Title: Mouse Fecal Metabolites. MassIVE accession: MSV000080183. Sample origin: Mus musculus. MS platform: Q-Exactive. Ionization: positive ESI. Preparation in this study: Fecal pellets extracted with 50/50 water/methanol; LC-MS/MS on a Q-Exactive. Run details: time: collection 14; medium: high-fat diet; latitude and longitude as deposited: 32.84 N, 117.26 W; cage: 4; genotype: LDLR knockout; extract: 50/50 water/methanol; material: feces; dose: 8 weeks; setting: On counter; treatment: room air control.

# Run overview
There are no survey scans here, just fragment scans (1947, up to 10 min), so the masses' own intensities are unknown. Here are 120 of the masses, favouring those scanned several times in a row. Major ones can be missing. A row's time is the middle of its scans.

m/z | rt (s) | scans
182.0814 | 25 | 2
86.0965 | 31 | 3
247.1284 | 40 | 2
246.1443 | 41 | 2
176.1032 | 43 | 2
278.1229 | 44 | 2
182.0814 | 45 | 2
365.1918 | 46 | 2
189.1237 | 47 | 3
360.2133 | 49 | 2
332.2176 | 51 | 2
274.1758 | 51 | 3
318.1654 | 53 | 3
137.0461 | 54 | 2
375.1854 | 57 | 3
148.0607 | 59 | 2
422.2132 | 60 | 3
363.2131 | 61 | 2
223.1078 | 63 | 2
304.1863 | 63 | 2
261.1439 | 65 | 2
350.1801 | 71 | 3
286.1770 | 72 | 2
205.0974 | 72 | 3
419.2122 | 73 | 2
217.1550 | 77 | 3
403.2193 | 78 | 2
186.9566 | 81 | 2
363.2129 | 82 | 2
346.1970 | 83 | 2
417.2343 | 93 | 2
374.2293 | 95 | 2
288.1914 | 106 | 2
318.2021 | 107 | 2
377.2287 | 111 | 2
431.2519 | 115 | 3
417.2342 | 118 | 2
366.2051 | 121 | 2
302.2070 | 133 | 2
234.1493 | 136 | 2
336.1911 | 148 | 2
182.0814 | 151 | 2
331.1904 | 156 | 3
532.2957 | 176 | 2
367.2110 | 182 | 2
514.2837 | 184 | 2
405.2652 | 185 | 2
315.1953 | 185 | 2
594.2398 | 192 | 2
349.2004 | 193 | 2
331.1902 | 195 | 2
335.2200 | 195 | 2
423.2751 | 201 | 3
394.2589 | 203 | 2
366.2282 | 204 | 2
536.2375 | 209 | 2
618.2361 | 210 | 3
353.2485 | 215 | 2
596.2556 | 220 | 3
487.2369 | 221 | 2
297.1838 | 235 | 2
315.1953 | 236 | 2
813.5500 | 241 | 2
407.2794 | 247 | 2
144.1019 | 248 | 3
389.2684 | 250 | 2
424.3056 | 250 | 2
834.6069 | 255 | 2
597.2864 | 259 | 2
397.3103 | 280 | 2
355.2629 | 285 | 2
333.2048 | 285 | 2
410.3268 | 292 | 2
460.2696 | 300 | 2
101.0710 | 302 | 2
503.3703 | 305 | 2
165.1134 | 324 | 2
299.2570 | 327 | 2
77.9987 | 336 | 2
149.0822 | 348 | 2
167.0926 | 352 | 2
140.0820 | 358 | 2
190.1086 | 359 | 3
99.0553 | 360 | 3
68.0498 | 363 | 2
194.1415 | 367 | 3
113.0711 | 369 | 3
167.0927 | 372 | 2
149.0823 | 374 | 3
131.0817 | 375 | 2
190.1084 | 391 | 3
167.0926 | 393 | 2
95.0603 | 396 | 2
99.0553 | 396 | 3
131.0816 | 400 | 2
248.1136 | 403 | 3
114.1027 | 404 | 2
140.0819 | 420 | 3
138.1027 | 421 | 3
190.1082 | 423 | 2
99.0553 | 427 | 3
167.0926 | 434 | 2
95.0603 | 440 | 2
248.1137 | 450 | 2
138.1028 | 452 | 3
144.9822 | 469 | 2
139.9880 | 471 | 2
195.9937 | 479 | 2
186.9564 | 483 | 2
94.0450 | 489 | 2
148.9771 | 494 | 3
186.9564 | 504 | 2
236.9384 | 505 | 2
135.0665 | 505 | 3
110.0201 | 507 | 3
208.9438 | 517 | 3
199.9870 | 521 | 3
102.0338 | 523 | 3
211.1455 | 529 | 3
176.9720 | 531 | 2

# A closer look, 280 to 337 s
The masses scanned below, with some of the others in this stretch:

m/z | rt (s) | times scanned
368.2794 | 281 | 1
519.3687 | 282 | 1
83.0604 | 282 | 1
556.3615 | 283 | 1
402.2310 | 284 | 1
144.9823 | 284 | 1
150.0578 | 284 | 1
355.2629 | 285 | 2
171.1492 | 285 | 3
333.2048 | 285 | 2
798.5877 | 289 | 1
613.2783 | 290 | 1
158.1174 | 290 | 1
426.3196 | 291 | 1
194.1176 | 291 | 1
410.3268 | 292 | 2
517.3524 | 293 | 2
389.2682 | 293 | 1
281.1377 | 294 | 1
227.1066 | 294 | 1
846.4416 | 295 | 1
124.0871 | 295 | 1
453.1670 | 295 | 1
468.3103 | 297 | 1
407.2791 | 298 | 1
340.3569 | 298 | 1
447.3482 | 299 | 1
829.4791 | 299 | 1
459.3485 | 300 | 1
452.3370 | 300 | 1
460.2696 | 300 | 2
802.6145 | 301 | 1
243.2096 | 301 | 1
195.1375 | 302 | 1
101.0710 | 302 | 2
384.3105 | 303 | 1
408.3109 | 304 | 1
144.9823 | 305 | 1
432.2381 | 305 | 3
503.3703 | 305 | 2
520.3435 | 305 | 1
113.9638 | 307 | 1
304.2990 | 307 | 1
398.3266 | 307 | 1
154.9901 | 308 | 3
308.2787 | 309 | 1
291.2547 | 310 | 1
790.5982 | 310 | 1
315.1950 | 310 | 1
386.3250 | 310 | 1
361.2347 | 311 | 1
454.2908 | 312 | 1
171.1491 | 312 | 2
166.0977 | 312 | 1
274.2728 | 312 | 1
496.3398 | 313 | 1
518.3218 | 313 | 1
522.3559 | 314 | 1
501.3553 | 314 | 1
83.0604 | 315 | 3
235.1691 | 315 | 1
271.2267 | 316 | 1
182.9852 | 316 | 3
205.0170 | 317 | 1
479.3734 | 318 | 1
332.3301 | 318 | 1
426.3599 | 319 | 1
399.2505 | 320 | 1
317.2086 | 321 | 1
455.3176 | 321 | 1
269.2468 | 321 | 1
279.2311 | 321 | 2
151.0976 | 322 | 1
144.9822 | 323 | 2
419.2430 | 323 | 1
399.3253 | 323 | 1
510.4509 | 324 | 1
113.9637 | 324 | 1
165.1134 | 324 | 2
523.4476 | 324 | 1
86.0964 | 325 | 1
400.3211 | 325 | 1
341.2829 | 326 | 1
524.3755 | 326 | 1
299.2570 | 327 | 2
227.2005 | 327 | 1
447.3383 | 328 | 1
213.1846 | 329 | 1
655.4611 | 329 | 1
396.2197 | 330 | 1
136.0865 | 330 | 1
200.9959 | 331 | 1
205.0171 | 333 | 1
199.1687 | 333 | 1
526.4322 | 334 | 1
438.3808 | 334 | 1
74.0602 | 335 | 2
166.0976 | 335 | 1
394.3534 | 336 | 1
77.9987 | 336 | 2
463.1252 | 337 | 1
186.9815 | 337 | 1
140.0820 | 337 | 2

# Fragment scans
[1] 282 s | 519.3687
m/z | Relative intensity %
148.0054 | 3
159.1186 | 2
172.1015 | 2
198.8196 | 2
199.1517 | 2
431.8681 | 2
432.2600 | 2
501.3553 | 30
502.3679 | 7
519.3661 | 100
Tentative composition C29H52NaO6+. This scan alone may not settle the call. Confidence 0.62.
Peak formulas, by exact mass: m/z 501.3553 C29H50NaO5+ loss of H2O | m/z 519.3661 precursor

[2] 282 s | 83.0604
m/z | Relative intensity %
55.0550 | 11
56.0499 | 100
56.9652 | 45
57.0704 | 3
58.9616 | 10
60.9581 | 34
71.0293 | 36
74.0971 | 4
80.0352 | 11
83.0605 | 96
Tentatively Fomepizole, Cc1cn[nH]c1 (C4H6N2, [M+H]+).

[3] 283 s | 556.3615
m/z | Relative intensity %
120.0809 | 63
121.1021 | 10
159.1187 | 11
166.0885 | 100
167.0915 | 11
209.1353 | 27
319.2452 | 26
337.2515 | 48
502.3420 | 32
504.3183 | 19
Ion formula C33H50NO6+; adduct and structure open. Much of the strong signal is not assigned to this ion.

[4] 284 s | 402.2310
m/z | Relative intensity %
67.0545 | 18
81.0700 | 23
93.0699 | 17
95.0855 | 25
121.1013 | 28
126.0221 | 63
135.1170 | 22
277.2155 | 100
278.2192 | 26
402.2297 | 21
Tentatively the lipid FA 18:3;O amide of taurine (C20H35NO5S, [M+H]+). Confidence 0.62.
Peak formulas, by exact mass: m/z 67.0545 C5H7+ | m/z 81.0700 C6H9+ | m/z 93.0699 C7H9+ | m/z 95.0855 C7H11+ | m/z 121.1013 C9H13+ | m/z 126.0221 C2H8NO3S+ | m/z 135.1170 C10H15+ | m/z 277.2155 C18H29O2+ loss of C2H7NO3S | m/z 402.2297 precursor

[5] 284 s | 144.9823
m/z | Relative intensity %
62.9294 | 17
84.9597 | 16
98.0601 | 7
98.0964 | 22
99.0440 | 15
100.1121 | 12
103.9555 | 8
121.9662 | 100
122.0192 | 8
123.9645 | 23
Likely inorganic or metal-containing ion. Confidence 0.80.

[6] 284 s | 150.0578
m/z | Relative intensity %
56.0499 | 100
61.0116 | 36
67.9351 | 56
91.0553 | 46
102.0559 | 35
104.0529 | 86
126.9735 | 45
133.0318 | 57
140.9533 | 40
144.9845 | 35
[M+H]+ of C5H11NO2S: Methionine, CSCCC(N)C(=O)O.

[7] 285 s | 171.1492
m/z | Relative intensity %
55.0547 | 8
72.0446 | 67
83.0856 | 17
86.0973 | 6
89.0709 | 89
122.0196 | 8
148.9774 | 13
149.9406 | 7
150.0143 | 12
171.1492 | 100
Tentatively 3-Cyclohexyl-1,1-dimethylurea, CN(C)C(=O)NC1CCCCC1 (C9H18N2O, [M+H]+). Confidence 0.62.
Ranked candidates for C9H18N2O [M+H]+: 3-Cyclohexyl-1,1-dimethylurea, CN(C)C(=O)NC1CCCCC1: 0.62 | none of these: 0.38
Peak formulas, by exact mass: m/z 55.0547 C4H7+ loss of C5H12N2O | m/z 72.0446 C3H6NO+ loss of C6H13N | m/z 83.0856 C6H11+ loss of C3H8N2O | m/z 86.0973 C5H12N+ loss of C4H7NO | m/z 89.0709 C3H9N2O+ loss of C6H10 | m/z 171.1492 precursor

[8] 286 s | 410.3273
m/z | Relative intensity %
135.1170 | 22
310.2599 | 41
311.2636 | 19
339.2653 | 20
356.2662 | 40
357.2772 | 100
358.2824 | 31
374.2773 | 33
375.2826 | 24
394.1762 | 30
Ion formula C24H44NO4+; adduct and structure open. This scan alone may not settle the call.

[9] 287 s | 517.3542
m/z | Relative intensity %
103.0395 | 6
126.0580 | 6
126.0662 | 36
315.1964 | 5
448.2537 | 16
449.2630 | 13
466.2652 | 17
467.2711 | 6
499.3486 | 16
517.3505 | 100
Tentative composition C31H49O6+. This scan alone may not settle the call.

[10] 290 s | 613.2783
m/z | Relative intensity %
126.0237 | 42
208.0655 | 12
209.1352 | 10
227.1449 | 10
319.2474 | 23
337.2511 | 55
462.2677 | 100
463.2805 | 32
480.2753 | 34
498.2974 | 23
Tentatively 3-Sulfocholyltaurine, CC(CCC(=O)NCCS(=O)(=O)O)C1CCC2C3C(O)CC4CC(OS(=O)(=O)O)CCC4(C)C3CC(O)C12C or a related isomer (C26H45NO10S2, [M+NH4]+). Confidence 0.52.
Ranked candidates for C26H45NO10S2 [M+NH4]+: 3-Sulfocholyltaurine, CC(CCC(=O)NCCS(=O)(=O)O)C1CCC2C3C(O)CC4CC(OS(=O)(=O)O)CCC4(C)C3CC(O)C12C: 0.14 | CC(CCC(=O)NCCS(=O)(=O)O)C1CCC2C3C(OS(=O)(=O)O)CC4CC(O)CCC4(C)C3CC(O)C12C: 0.08 | none of these: 0.78
Peak formulas, by exact mass: m/z 208.0655 C10H12N2OS+• | m/z 209.1352 C13H21S+ | m/z 462.2677 C22H40NO9+ loss of C4H9NOS2 | m/z 463.2805 C25H39N2O6+

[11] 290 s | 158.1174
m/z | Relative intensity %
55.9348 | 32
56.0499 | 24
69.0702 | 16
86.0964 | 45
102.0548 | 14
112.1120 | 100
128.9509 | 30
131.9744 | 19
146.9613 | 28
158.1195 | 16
Likely formula C8H15NO2 ([M+H]+, ion C8H16NO2+). Confidence 0.86.
Peak formulas, by exact mass: m/z 56.0499 C3H6N+ loss of C5H10O2 | m/z 69.0702 C5H9+ loss of C3H7NO2 | m/z 86.0964 C5H12N+ loss of C3H4O2 | m/z 102.0548 C4H8NO2+ loss of C4H8 | m/z 112.1120 C7H14N+ loss of CH2O2 | m/z 158.1195 precursor

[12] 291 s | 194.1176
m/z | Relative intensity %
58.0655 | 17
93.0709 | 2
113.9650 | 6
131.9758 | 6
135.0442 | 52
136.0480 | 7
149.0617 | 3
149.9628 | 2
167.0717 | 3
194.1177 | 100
Tentative composition C11H16NO2+. Confidence 0.66.
Ranked candidates for C11H16NO2 [M]+: (3-carboxyphenyl)methyl-trimethylazanium, C[N+](C)(C)Cc1cccc(C(=O)O)c1: 0.31 | (4-carboxyphenyl)methyl-trimethylazanium, C[N+](C)(C)Cc1ccc(C(=O)O)cc1: 0.05 | none of these: 0.64
Peak formulas, by exact mass: m/z 58.0655 C3H8N+ loss of C8H8O2 | m/z 135.0442 C8H7O2+ loss of C3H9N | m/z 194.1177 precursor

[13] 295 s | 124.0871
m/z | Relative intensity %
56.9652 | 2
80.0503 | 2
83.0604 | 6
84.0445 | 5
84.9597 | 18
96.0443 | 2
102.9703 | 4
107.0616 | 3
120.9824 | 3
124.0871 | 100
Ion formula C6H10N3+; adduct and structure open. This scan alone may not settle the call.

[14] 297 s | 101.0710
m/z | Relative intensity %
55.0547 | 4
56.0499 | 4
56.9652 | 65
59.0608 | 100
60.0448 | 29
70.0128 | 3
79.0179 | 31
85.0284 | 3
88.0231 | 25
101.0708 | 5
Likely formula C4H8N2O ([M+H]+, ion C4H9N2O+). This scan alone may not settle the call. Confidence 0.75.
Ranked candidates for C4H8N2O [M+H]+: N-(1-aminoethenyl)acetamide, C=C(N)NC(C)=O: 0.15 | N-(methyliminomethyl)acetamide, CN=CNC(C)=O: 0.06 | none of these: 0.79
Peak formulas, by exact mass: m/z 59.0608 C2H7N2+ loss of C2H2O | m/z 60.0448 C2H6NO+ loss of C2H3N | m/z 101.0708 precursor

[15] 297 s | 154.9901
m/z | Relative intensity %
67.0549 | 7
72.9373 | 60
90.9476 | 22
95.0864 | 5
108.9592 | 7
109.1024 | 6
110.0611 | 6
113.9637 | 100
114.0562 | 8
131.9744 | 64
Likely inorganic or metal-containing ion. Confidence 0.80.

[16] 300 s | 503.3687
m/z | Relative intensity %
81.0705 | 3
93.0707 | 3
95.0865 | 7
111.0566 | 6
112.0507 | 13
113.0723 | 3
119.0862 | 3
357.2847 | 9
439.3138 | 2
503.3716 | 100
Tentative composition C29H52NaO5+. This scan alone may not settle the call.

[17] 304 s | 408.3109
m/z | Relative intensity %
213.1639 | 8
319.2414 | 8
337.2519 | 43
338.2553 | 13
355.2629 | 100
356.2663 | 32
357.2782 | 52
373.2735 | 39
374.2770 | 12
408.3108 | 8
Tentatively 7alpha-hydroxy-3-oxo-5beta-cholan-24-oate, CC(CCC(=O)O)C1CCC2C3C(O)CC4CC(=O)CCC4(C)C3CCC12C or a related isomer (C24H38O4, [M+NH4]+). Confidence 0.69.
Ranked candidates for C24H38O4 [M+NH4]+: 7alpha-hydroxy-3-oxo-5beta-cholan-24-oate, CC(CCC(=O)O)C1CCC2C3C(O)CC4CC(=O)CCC4(C)C3CCC12C: 0.42 | 12alpha-hydroxy-3-oxo-5beta-cholan-24-oate, CC(CCC(=O)O)C1CCC2C3CCC4CC(=O)CCC4(C)C3CC(O)C12C: 0.24 | 3beta-Hydroxy-11-oxo-5beta-cholan-24-oic Acid, CC(CCC(=O)O)C1CCC2C3CCC4CC(O)CCC4(C)C3C(=O)CC12C: 0.06 | CC(CCC(=O)O)C1CCC2C3CC(=O)C4CC(O)CCC4(C)C3CCC12C: 0.05 | none of these: 0.23
Peak formulas, by exact mass: m/z 213.1639 C16H21+ | m/z 319.2414 C24H31+ | m/z 337.2519 C24H33O+ | m/z 355.2629 C24H35O2+ loss of 2 H2O + NH3 | m/z 373.2735 C24H37O3+ loss of H2O + NH3 | m/z 408.3108 precursor

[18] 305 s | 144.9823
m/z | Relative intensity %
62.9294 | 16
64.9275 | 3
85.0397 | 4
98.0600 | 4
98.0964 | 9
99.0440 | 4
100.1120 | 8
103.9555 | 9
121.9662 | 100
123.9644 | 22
Likely inorganic or metal-containing ion. Confidence 0.80.

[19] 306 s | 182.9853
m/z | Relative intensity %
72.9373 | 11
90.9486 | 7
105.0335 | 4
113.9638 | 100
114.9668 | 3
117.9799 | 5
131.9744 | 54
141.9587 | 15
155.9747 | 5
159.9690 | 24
Likely inorganic or metal-containing ion. Confidence 0.80.

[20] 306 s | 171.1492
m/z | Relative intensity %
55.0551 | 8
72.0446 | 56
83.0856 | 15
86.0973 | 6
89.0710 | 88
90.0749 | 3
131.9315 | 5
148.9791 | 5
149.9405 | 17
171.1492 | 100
Tentatively 3-Cyclohexyl-1,1-dimethylurea, CN(C)C(=O)NC1CCCCC1 (C9H18N2O, [M+H]+). Confidence 0.61.
Ranked candidates for C9H18N2O [M+H]+: 3-Cyclohexyl-1,1-dimethylurea, CN(C)C(=O)NC1CCCCC1: 0.61 | none of these: 0.39
Peak formulas, by exact mass: m/z 55.0551 C4H7+ loss of C5H12N2O | m/z 72.0446 C3H6NO+ loss of C6H13N | m/z 83.0856 C6H11+ loss of C3H8N2O | m/z 86.0973 C5H12N+ loss of C4H7NO | m/z 89.0710 C3H9N2O+ loss of C6H10 | m/z 171.1492 precursor

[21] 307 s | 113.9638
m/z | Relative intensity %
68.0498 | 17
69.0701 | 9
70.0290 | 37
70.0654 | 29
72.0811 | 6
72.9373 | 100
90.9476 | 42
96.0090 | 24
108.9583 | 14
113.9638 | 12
Likely iron adduct ion: FeC2H4NO+. Confidence 0.97.

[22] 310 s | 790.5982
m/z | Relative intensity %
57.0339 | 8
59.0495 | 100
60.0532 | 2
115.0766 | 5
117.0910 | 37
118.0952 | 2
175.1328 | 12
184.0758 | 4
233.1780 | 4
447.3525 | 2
By mass alone: 59.0495 C3H7O+, 57.0339 C3H5O+.

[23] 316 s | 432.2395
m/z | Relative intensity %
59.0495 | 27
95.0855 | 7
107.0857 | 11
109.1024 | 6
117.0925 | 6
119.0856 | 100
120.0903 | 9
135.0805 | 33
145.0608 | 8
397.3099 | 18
Tentative composition C24H34NO6+. This scan alone may not settle the call. Confidence 0.67.
Peak formulas, by exact mass: m/z 59.0495 C3H7O+ | m/z 95.0855 C7H11+ | m/z 107.0857 C8H11+ | m/z 119.0856 C9H11+ | m/z 135.0805 C9H11O+

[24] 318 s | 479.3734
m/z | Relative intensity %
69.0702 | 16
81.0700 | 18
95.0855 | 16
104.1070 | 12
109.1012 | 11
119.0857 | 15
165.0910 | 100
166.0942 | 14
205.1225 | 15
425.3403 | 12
Tentatively Cc1c(C)c2c(c(C)c1O)CCC(C)(CCCC(C)CCCC(C)(O)CCC(O)C(C)(C)O)O2 or a related isomer (C29H50O5, [M+H]+). Confidence 0.51.
Ranked candidates for C29H50O5 [M+H]+: Cc1c(C)c2c(c(C)c1O)CCC(C)(CCCC(C)CCCC(C)(O)CCC(O)C(C)(C)O)O2: 0.11 | CCC(O)C(O)CCC(C)(O)CCCC(C)CCCC1(C)CCc2c(C)c(O)c(C)c(C)c2O1: 0.06 | Cc1c(C)c2c(c(C)c1O)CCC(C)(CCCC(CO)CCCC(CO)CCCC(C)CO)O2: 0.04 | none of these: 0.79
Peak formulas, by exact mass: m/z 69.0702 C5H9+ | m/z 81.0700 C6H9+ | m/z 95.0855 C7H11+ | m/z 109.1012 C8H13+ | m/z 119.0857 C9H11+ | m/z 165.0910 C10H13O2+ | m/z 205.1225 C13H17O2+ | m/z 425.3403 C29H45O2+ loss of 3 H2O

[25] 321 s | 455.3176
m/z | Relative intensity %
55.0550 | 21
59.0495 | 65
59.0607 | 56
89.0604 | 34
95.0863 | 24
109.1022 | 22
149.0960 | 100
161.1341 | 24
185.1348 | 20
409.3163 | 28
Likely formula C29H42O4 ([M+H]+, ion C29H43O4+). This scan alone may not settle the call. Confidence 0.75.
Peak formulas, by exact mass: m/z 55.0550 C4H7+ | m/z 59.0495 C3H7O+ | m/z 95.0863 C7H11+ | m/z 149.0960 C10H13O+

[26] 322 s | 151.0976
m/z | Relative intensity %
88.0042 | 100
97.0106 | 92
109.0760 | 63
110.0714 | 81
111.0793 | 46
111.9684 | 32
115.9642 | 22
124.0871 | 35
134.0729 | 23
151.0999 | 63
Losses from the precursor: HCN to 124.0871. By mass alone: 109.0760 C6H9N2+.

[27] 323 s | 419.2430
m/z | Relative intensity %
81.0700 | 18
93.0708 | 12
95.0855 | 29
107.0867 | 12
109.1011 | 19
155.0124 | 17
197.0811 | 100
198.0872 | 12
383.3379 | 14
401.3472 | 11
Likely formula C24H34O6 ([M+H]+, ion C24H35O6+). Confidence 0.70.
Peak formulas, by exact mass: m/z 81.0700 C6H9+ | m/z 93.0708 C7H9+ | m/z 95.0855 C7H11+ | m/z 109.1011 C8H13+ | m/z 197.0811 C10H13O4+

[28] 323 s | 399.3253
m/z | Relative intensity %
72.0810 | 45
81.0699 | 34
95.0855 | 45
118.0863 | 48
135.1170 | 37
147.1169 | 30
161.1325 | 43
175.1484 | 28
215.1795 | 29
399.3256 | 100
Ion formula C27H43O2+; adduct and structure open. Confidence 0.95. Likely class: Steroids and steroid derivatives.
Ranked candidates: 3-hydroxy-5-cholestenoic acid, CC(CCCC(C)C1CCC2C3CC=C4CC(O)CCC4(C)C3CCC12C)C(=O)O as [M+H-H2O]+: 0.11 | 3beta,7beta-Dihydroxy-5beta-cholestan-26-oic acid, CC(CCCC(C)C1CCC2C3C(O)CC4CC(O)CCC4(C)C3CCC12C)C(=O)O as [M+H-2H2O]+: 0.08 | CC(CCC(O)C(C)C(=O)O)C1CCC2C3CCC4CC(O)CCC4(C)C3CCC12C as [M+H-2H2O]+: 0.03 | none of these: 0.78
Peak formulas, by exact mass: m/z 81.0699 C6H9+ | m/z 95.0855 C7H11+ | m/z 135.1170 C10H15+ | m/z 147.1169 C11H15+ | m/z 161.1325 C12H17+ | m/z 175.1484 C13H19+ | m/z 215.1795 C16H23+ loss of C11H20O2 | m/z 399.3256 precursor

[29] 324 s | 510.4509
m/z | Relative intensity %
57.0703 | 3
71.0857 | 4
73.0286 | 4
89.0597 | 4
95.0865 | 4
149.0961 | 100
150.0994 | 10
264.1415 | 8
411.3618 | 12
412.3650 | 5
Candidate ion formulas, none certain: C31H60NO4+ 0.74. If C31H60NO4+: fragment formulas: 411.3618 C29H47O+, 149.0961 C10H13O+, 73.0286 C3H5O2+, 71.0857 C5H11+.

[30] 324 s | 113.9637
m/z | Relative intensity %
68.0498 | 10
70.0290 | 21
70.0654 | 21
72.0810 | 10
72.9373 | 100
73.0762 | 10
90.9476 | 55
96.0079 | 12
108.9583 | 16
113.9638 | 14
Likely iron adduct ion: FeC2H4NO+. Confidence 0.97.

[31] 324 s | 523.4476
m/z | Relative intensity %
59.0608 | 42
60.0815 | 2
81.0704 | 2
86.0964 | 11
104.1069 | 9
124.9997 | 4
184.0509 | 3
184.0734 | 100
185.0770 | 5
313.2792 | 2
By mass alone: 104.1069 C5H14NO+, 86.0964 C5H12N+, 59.0608 C2H7N2+.

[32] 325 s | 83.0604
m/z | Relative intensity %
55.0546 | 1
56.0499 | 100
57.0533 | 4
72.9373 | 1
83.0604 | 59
Likely formula C4H6N2 ([M+H]+, ion C4H7N2+). Confidence 0.83.
Ranked candidates for C4H6N2 [M+H]+: Fomepizole, Cc1cn[nH]c1: 0.15 | 4-methylimidazole, Cc1cnc[nH]1: 0.08 | 1-Methylimidazole, Cn1ccnc1: 0.08 | 2-Methylimidazole, Cc1ncc[nH]1: 0.04 | none of these: 0.65
Peak formulas, by exact mass: m/z 56.0499 C3H6N+ loss of HCN | m/z 83.0604 precursor

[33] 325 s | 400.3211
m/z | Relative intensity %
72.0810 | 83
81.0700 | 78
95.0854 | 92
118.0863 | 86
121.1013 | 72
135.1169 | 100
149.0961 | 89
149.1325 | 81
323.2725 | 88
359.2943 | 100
Tentative composition C26H42NO2+. Confidence 0.58.
Peak formulas, by exact mass: m/z 72.0810 C4H10N+ | m/z 81.0700 C6H9+ | m/z 95.0854 C7H11+ | m/z 118.0863 C5H12NO2+ | m/z 121.1013 C9H13+ | m/z 135.1169 C10H15+ | m/z 149.0961 C10H13O+ | m/z 149.1325 C11H17+ | m/z 323.2725 C24H35+ loss of C2H7NO2 | m/z 359.2943 C24H39O2+ loss of C2H3N

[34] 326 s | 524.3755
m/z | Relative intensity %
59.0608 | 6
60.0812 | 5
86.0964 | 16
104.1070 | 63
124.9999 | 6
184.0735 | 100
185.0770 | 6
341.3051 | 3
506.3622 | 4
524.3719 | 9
By mass alone: 104.1070 C5H14NO+, 86.0964 C5H12N+, 60.0812 C3H10N+, 59.0608 C2H7N2+.

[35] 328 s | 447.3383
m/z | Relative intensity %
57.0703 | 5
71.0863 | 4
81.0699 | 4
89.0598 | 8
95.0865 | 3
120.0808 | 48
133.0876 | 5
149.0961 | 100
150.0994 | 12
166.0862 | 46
By mass alone: 120.0808 C8H10N+, 89.0598 C4H9O2+.

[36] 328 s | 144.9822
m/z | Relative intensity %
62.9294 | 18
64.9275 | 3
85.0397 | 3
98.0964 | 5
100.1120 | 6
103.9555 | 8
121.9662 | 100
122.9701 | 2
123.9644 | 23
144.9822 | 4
Likely inorganic or metal-containing ion. Confidence 0.80.

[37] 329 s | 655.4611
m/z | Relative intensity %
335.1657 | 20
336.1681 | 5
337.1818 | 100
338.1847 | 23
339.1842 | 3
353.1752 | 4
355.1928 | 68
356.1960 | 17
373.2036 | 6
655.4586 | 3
Tentative composition C33H67O12+. This ion alone may not settle the call.

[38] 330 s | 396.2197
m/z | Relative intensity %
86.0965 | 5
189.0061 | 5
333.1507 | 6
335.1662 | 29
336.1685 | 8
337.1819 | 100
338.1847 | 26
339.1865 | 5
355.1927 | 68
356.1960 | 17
Candidate ion formulas, none certain: C21H34NO4S+ 0.78. The first would be C21H33NO4S as [M+H]+. If C21H34NO4S+: fragments: 355.1927 C19H31O4S+, 337.1819 C19H29O3S+, 335.1662 C19H27O3S+, 333.1507 C19H25O3S+, 86.0965 C5H12N+.

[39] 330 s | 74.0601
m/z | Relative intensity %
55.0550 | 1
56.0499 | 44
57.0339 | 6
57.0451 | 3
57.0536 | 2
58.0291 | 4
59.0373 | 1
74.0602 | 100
Likely formula C3H7NO ([M+H]+, ion C3H8NO+). Confidence 0.96.
Ranked candidates for C3H7NO [M+H]+: Aminoacetone, CC(=O)CN: 0.42 | Acetone oxime, CC(C)=NO: 0.06 | N-Methylacetamide, CNC(C)=O: 0.03 | 3-Aminopropanal, NCCC=O: 0.03 | none of these: 0.46
Peak formulas, by exact mass: m/z 56.0499 C3H6N+ loss of H2O | m/z 57.0339 C3H5O+ loss of NH3 | m/z 58.0291 C2H4NO+ loss of CH4 | m/z 74.0602 precursor

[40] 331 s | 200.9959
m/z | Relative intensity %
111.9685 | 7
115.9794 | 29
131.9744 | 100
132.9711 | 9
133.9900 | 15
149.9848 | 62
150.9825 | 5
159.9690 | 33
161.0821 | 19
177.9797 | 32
Likely inorganic or metal-containing ion. Confidence 0.80.

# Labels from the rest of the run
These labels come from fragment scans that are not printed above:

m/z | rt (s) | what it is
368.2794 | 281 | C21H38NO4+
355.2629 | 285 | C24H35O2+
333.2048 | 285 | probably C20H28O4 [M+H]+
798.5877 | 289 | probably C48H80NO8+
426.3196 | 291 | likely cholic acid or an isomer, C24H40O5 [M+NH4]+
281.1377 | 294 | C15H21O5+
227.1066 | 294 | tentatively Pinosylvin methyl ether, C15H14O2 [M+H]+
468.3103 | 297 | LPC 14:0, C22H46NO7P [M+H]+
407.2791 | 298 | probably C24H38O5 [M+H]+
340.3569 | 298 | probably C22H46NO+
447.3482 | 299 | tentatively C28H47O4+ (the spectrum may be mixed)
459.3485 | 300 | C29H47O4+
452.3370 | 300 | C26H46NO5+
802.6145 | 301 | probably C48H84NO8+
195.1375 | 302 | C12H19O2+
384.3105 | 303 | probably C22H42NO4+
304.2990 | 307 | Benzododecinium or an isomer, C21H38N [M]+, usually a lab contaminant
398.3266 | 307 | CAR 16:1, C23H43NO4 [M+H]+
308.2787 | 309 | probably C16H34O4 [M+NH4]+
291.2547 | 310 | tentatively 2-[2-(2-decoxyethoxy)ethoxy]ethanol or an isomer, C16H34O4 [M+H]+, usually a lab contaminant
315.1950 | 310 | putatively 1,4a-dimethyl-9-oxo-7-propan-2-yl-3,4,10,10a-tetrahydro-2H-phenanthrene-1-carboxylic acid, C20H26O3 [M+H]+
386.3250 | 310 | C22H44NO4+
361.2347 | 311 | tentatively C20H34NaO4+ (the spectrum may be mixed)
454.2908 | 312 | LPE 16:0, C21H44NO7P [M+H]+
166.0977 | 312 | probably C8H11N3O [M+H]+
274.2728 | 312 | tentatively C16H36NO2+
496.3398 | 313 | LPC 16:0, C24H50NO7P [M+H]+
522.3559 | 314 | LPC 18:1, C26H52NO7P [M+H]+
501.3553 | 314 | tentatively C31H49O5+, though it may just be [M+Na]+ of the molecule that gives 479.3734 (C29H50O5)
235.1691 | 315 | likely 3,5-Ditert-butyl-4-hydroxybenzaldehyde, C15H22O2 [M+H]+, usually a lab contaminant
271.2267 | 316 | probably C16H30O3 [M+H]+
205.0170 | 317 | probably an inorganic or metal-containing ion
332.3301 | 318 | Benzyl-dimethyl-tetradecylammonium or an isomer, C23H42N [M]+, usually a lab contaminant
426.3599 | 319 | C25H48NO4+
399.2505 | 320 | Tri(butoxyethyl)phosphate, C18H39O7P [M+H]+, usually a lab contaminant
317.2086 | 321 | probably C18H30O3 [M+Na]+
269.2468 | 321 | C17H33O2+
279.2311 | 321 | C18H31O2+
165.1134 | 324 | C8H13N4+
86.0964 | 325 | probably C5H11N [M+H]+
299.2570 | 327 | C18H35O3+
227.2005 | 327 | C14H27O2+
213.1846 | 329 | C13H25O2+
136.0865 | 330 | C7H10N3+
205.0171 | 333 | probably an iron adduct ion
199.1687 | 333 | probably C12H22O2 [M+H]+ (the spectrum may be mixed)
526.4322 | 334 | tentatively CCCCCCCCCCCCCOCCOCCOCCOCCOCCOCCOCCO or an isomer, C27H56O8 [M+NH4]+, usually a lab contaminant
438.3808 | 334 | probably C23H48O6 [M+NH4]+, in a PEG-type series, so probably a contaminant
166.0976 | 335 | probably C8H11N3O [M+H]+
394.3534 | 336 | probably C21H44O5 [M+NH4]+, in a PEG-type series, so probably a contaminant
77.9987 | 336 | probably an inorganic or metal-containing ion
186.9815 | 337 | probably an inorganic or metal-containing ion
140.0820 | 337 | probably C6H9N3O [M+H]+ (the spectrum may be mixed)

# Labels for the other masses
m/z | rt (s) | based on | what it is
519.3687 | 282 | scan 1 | tentatively C29H52NaO6+
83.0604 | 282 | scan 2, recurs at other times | tentatively Fomepizole, C4H6N2 [M+H]+ (perhaps background, or a peak's tail)
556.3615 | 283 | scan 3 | probably C33H50NO6+ (the spectrum may be mixed)
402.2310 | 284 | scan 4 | tentatively FA 18:3;O amide of taurine, C20H35NO5S [M+H]+
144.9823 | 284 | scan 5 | probably an inorganic or metal-containing ion
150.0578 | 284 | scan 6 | likely Methionine, C5H11NO2S [M+H]+
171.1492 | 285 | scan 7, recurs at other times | tentatively 3-Cyclohexyl-1,1-dimethylurea, C9H18N2O [M+H]+ (perhaps background, or a peak's tail)
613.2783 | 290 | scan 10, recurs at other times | tentatively 3-Sulfocholyltaurine or an isomer, C26H45NO10S2 [M+NH4]+ (perhaps background, or a peak's tail)
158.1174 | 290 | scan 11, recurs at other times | probably C8H15NO2 [M+H]+ (perhaps background, or a peak's tail)
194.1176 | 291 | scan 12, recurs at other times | tentatively C11H16NO2+ (perhaps background, or a peak's tail)
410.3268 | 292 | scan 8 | probably C24H44NO4+
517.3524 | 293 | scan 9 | tentatively C31H49O6+
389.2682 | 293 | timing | probably [M+H-H2O]+ of the molecule that gives 407.2791 (C24H38O5)
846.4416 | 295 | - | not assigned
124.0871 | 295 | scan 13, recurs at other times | probably C6H10N3+ (perhaps background, or a peak's tail)
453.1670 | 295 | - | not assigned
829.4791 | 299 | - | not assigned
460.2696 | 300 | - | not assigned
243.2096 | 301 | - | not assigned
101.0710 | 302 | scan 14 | probably C4H8N2O [M+H]+
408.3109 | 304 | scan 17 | tentatively 7alpha-hydroxy-3-oxo-5beta-cholan-24-oate or an isomer, C24H38O4 [M+NH4]+
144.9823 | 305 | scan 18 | probably an inorganic or metal-containing ion
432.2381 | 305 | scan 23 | tentatively C24H34NO6+
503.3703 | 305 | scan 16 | tentatively C29H52NaO5+
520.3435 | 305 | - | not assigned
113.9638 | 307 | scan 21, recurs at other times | probably an iron adduct ion (perhaps background, or a peak's tail)
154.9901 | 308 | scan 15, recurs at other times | probably an inorganic or metal-containing ion (perhaps background, or a peak's tail)
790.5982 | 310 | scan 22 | not assigned
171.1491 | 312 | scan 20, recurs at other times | tentatively 3-Cyclohexyl-1,1-dimethylurea, C9H18N2O [M+H]+ (perhaps background, or a peak's tail)
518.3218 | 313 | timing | probably [M+Na]+ of the molecule that gives 496.3398 (LPC 16:0)
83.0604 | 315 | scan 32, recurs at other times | probably C4H6N2 [M+H]+ (perhaps background, or a peak's tail)
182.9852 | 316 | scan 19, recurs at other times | probably an inorganic or metal-containing ion (perhaps background, or a peak's tail)
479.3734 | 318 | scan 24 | tentatively Cc1c(C)c2c(c(C)c1O)CCC(C)(CCCC(C)CCCC(C)(O)CCC(O)C(C)(C)O)O2 or an isomer, C29H50O5 [M+H]+
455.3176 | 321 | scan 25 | probably C29H42O4 [M+H]+
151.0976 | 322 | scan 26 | not assigned
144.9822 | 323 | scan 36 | probably an inorganic or metal-containing ion
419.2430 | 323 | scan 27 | probably C24H34O6 [M+H]+
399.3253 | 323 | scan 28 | C27H43O2+
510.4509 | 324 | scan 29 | not assigned
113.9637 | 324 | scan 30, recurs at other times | probably an iron adduct ion (perhaps background, or a peak's tail)
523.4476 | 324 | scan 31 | not assigned
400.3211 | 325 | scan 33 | tentatively C26H42NO2+
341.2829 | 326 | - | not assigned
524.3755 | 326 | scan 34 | not assigned
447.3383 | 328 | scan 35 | not assigned
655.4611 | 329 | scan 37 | tentatively C33H67O12+
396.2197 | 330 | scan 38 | not assigned
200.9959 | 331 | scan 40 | probably an inorganic or metal-containing ion
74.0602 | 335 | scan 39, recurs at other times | probably C3H7NO [M+H]+ (perhaps background, or a peak's tail)
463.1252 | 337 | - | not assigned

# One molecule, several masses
- At 298 s, 2 masses probably come from one molecule, C24H38O5: 407.2791 [M+H]+ and 389.2682 [M+H-H2O]+.
- At 313 s, 2 masses probably come from one molecule, LPC 16:0 (C24H50NO7P): 496.3398 [M+H]+ and 518.3218 [M+Na]+.